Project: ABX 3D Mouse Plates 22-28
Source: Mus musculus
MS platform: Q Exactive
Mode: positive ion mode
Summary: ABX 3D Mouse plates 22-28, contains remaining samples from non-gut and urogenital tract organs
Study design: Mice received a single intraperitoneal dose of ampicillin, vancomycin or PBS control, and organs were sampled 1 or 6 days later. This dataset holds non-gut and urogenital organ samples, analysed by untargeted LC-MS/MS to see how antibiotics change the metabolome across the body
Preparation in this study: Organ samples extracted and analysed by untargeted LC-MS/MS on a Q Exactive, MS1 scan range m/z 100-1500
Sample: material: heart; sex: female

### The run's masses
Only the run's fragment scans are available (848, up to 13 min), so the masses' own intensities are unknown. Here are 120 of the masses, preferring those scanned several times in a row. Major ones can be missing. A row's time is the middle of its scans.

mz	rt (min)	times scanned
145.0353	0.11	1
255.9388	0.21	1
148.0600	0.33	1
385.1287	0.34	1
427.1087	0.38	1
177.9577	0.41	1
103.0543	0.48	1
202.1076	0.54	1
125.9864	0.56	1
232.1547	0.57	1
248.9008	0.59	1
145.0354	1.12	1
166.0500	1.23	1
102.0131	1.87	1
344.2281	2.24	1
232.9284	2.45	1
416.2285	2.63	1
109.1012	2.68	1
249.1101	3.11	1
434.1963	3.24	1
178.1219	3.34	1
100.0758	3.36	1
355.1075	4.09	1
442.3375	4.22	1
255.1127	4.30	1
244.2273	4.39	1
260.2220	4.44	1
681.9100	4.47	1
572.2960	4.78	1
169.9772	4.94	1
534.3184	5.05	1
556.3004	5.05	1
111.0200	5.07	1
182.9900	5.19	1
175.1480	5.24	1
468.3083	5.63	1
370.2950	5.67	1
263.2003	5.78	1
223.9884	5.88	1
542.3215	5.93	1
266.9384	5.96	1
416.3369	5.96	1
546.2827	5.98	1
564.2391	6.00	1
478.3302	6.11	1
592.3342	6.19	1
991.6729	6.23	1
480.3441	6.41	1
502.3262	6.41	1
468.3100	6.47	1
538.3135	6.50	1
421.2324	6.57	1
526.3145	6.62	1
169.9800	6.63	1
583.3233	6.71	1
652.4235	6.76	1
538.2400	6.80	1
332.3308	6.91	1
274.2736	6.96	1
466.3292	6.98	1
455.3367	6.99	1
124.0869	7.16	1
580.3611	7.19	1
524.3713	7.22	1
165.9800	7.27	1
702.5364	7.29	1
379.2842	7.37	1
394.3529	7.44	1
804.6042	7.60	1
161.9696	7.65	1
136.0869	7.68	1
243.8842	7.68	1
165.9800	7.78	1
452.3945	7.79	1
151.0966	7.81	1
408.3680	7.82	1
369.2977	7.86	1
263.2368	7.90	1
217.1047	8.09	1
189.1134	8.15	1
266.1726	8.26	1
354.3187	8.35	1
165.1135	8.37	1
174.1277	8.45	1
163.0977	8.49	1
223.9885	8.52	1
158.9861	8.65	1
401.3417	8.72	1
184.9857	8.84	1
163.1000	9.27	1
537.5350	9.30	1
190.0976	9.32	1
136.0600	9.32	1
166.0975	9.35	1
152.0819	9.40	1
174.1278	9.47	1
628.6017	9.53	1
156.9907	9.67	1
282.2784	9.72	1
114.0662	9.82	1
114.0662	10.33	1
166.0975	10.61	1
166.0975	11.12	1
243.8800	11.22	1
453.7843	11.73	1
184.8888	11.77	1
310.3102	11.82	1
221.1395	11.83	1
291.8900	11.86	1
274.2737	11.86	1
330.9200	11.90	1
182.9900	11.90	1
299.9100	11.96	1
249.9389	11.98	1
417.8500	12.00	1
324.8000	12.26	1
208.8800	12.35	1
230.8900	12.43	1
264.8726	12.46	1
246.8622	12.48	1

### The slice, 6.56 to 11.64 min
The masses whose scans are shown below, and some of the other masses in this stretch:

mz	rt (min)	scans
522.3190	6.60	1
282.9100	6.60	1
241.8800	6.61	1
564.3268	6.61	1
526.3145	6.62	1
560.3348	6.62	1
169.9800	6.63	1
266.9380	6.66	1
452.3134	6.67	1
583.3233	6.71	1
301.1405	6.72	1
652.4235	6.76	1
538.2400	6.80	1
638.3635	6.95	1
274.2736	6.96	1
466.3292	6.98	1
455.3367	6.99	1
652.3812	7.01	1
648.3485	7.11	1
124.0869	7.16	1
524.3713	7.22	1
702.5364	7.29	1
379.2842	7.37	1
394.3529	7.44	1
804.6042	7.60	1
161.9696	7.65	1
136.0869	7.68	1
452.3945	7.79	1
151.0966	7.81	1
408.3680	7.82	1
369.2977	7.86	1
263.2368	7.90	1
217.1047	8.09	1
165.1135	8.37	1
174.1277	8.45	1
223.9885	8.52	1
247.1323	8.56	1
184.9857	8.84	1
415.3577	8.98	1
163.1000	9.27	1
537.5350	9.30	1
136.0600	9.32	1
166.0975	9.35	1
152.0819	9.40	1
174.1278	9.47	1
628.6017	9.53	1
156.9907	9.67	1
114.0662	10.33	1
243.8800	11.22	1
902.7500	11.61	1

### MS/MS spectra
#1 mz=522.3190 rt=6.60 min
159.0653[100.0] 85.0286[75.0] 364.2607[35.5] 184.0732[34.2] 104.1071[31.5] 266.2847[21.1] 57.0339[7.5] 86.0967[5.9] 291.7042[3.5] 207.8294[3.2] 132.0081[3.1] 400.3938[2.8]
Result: Tentatively the lipid PE O-20:2;O (C25H48NO8P, [M+H]+).
Peak formulas, by exact mass:
- 57.0339: C3H5O+
- 85.0286: C4H5O2+
- 86.0967: C5H12N+
- 104.1071: C5H14NO+
- 159.0653: C7H11O4+
- 184.0732: C5H15NO4P+
- 266.2847: C18H36N+
- 364.2607: C18H39NO4P+ (C7H10O4 lost)

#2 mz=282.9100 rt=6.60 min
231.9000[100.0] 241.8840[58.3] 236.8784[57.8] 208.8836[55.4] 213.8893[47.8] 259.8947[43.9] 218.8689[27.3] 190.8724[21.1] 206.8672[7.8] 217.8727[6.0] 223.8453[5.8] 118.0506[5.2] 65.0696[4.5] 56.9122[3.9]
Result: Likely inorganic or metal-containing ion.

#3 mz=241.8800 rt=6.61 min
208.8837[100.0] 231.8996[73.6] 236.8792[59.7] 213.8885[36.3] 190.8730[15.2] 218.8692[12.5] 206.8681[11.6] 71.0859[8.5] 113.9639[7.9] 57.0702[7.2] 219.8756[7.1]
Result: Likely inorganic or metal-containing ion.

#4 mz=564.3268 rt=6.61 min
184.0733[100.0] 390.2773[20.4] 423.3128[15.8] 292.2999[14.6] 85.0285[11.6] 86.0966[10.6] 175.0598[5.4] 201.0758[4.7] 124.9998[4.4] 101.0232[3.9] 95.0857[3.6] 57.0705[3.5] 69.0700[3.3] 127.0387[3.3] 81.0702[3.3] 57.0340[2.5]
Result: Tentative composition C27H51NO9P+. A better scan would help confirm this.
Peak formulas, by exact mass:
- 85.0285: C4H5O2+
- 86.0966: C5H12N+
- 124.9998: C2H6O4P+
- 175.0598: C7H11O5+
- 184.0733: C5H15NO4P+
- 201.0758: C9H13O5+
- 292.2999: C20H38N+
- 390.2773: C20H41NO4P+ (C7H10O5 lost)
- 423.3128: C25H43O5+ (C2H8NO4P lost)

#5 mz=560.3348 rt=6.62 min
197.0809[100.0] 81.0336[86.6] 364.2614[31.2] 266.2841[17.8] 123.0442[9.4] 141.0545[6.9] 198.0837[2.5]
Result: Tentative composition C28H51NO8P+. This ion alone may not settle the call.
Peak formulas, by exact mass:
- 81.0336: C5H5O+
- 123.0442: C7H7O2+
- 141.0545: C7H9O3+
- 197.0809: C10H13O4+
- 266.2841: C18H36N+
- 364.2614: C18H39NO4P+ (C10H12O4 lost)

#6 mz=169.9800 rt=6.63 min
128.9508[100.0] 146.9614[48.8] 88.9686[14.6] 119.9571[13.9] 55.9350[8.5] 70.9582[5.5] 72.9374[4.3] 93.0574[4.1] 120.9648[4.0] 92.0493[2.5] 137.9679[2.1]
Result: Likely inorganic or metal-containing ion.

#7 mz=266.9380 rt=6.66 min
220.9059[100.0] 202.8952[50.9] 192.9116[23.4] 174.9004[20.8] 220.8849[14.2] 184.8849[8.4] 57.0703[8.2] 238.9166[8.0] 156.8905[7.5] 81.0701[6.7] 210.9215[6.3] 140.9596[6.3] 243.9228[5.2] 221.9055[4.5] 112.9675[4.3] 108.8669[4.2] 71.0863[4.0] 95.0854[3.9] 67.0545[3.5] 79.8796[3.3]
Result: Likely inorganic or metal-containing ion.

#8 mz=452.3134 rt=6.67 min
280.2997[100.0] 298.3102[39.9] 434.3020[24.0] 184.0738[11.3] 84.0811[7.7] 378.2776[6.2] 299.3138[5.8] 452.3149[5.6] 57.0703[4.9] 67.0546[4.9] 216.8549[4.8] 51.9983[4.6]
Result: Tentatively the lipid LPE O-17:1 (C22H46NO6P, [M+H]+).
Peak formulas, by exact mass:
- 57.0703: C4H9+
- 67.0546: C5H7+
- 84.0811: C5H10N+
- 184.0738: C5H15NO4P+
- 280.2997: C19H38N+ (C3H9O6P lost)
- 298.3102: C19H40NO+ (C3H7O5P lost)
- 378.2776: C19H41NO4P+ (C3H6O2 lost)
- 434.3020: C22H45NO5P+ (H2O lost)
- 452.3149: C22H47NO6P+ precursor

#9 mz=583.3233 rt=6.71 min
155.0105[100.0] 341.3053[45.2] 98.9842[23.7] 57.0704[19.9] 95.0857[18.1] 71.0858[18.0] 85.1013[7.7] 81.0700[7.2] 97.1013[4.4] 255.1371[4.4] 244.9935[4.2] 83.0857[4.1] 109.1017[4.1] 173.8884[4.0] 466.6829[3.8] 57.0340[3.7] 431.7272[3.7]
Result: Probably LPI 18:0, C27H53O12P, as [M+H-H2O]+.
Peak formulas, by exact mass:
- 57.0704: C4H9+
- 71.0858: C5H11+
- 81.0700: C6H9+
- 83.0857: C6H11+
- 85.1013: C6H13+
- 95.0857: C7H11+
- 97.1013: C7H13+
- 98.9842: H4O4P+
- 109.1017: C8H13+
- 155.0105: C3H8O5P+
- 255.1371: C17H19O2+
- 341.3053: C21H41O3+

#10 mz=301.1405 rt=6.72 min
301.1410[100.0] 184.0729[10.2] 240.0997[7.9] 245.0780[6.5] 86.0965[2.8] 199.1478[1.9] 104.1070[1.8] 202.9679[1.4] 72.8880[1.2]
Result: Losses from the precursor: C4H8 to 245.0780. Small ions: 104.1070 C5H14NO+, 86.0965 C5H12N+. No confident formula. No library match.

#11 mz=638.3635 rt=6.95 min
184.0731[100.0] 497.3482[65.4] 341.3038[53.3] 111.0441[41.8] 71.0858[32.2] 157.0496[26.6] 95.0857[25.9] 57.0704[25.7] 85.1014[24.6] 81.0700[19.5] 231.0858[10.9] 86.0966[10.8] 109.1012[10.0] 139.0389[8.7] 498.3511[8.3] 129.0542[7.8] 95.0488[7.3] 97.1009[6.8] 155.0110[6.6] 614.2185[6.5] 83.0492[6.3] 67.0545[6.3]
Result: Ion formula C30H57NO11P+; adduct and structure open.
Peak formulas, by exact mass:
- 57.0704: C4H9+
- 67.0545: C5H7+
- 71.0858: C5H11+
- 81.0700: C6H9+
- 83.0492: C5H7O+
- 85.1014: C6H13+
- 86.0966: C5H12N+
- 95.0488: C6H7O+
- 95.0857: C7H11+
- 97.1009: C7H13+
- 109.1012: C8H13+
- 111.0441: C6H7O2+
- 129.0542: C6H9O3+
- 139.0389: C7H7O3+
- 155.0110: C3H8O5P+
- 157.0496: C7H9O4+
- 184.0731: C5H15NO4P+
- 231.0858: C10H15O6+
- 341.3038: C21H41O3+
- 497.3482: C28H49O7+ (C2H8NO4P lost)

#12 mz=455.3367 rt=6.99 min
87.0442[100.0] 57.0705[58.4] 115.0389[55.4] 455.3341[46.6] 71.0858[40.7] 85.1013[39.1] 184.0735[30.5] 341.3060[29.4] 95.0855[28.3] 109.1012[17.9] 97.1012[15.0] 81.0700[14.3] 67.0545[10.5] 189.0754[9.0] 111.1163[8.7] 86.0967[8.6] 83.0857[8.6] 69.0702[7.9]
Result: Formula only (level 4): ion C26H47O6+; adduct uncertain.
Peak formulas, by exact mass:
- 57.0705: C4H9+
- 67.0545: C5H7+
- 69.0702: C5H9+
- 71.0858: C5H11+
- 81.0700: C6H9+
- 83.0857: C6H11+
- 85.1013: C6H13+
- 87.0442: C4H7O2+
- 95.0855: C7H11+
- 97.1012: C7H13+
- 109.1012: C8H13+
- 111.1163: C8H15+
- 115.0389: C5H7O3+
- 189.0754: C8H13O5+
- 341.3060: C21H41O3+ (C5H6O3 lost)
- 455.3341: C26H47O6+ precursor

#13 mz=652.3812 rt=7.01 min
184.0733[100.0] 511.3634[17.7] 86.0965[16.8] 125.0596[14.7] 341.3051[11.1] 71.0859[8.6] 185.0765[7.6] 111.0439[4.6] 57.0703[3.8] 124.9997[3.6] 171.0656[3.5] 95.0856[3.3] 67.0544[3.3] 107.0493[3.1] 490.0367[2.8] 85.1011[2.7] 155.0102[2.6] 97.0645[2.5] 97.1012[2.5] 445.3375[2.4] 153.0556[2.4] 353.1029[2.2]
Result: Ion formula C31H59NO11P+; adduct and structure open.
Peak formulas, by exact mass:
- 71.0859: C5H11+
- 86.0965: C5H12N+
- 111.0439: C6H7O2+
- 125.0596: C7H9O2+
- 184.0733: C5H15NO4P+
- 341.3051: C21H41O3+
- 511.3634: C29H51O7+ (C2H8NO4P lost)

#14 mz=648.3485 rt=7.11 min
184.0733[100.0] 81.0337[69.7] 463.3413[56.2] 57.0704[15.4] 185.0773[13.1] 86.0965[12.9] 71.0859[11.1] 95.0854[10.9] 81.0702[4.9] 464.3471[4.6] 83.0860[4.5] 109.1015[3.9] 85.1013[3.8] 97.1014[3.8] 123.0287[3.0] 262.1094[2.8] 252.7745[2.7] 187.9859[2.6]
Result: Ion formula C29H56NNaO11P+; adduct and structure open. This ion alone may not settle the call.
Peak formulas, by exact mass:
- 57.0704: C4H9+
- 71.0859: C5H11+
- 81.0337: C5H5O+
- 81.0702: C6H9+
- 83.0860: C6H11+
- 86.0965: C5H12N+
- 95.0854: C7H11+

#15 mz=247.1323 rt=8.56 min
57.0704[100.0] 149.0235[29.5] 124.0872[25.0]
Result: Tentative composition C15H19O3+.
Peak formulas, by exact mass:
- 57.0704: C4H9+ (C11H10O3 lost)
- 149.0235: C8H5O3+ (C7H14 lost)

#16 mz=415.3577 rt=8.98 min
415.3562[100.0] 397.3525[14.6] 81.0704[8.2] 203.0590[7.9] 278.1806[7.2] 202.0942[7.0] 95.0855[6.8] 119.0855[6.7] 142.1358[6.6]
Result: Tentative composition C28H47O2+. A better scan would help confirm this.

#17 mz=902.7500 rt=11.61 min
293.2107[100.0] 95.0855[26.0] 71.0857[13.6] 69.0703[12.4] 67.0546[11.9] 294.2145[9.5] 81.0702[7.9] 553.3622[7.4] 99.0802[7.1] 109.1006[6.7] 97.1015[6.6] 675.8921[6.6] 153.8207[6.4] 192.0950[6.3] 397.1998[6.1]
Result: Tentative composition C55H100NO8+.
Peak formulas, by exact mass:
- 67.0546: C5H7+
- 69.0703: C5H9+
- 71.0857: C5H11+
- 81.0702: C6H9+
- 95.0855: C7H11+
- 97.1015: C7H13+
- 99.0802: C6H11O+
- 109.1006: C8H13+
- 293.2107: C18H29O3+
- 397.1998: C24H29O5+

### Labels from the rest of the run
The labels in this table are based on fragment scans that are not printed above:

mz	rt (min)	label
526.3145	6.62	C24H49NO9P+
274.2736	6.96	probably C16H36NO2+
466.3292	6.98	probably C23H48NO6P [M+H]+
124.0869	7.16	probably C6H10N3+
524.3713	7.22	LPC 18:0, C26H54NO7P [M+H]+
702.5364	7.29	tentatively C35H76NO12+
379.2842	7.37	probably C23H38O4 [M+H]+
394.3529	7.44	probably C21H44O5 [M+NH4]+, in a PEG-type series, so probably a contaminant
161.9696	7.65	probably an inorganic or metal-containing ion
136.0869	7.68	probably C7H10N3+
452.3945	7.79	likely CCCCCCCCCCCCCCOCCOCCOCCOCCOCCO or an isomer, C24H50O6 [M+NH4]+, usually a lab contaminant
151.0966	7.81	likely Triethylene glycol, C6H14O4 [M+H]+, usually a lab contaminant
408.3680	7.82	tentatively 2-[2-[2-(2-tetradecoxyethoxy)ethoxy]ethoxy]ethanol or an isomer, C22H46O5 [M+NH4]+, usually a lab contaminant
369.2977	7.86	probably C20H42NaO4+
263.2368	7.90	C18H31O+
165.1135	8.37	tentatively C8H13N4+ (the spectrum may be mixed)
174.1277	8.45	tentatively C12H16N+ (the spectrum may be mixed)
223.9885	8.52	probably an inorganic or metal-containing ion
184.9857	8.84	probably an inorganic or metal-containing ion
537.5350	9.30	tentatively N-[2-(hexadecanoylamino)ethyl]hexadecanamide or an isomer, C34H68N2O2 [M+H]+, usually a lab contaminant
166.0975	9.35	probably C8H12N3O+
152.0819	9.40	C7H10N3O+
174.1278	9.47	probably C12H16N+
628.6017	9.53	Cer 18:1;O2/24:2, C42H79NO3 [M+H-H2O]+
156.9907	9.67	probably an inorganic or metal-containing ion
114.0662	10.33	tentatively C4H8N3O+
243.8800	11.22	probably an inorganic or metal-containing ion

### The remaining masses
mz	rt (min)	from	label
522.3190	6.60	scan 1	tentatively PE O-20:2;O, C25H48NO8P [M+H]+
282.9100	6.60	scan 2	probably an inorganic or metal-containing ion
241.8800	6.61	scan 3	probably an inorganic or metal-containing ion
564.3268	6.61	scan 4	tentatively C27H51NO9P+
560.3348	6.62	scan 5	tentatively C28H51NO8P+
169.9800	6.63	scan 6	probably an inorganic or metal-containing ion
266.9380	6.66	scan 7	probably an inorganic or metal-containing ion
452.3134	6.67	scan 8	tentatively LPE O-17:1, C22H46NO6P [M+H]+
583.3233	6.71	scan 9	likely LPI 18:0, C27H53O12P [M+H-H2O]+
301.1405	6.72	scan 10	unknown
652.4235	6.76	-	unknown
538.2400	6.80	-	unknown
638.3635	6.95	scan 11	C30H57NO11P+
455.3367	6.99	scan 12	C26H47O6+
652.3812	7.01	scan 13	C31H59NO11P+
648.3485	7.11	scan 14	probably C29H56NNaO11P+
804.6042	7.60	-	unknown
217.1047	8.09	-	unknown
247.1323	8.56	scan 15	tentatively C15H19O3+
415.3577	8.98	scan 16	tentatively C28H47O2+
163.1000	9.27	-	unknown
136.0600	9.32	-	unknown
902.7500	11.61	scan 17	tentatively C55H100NO8+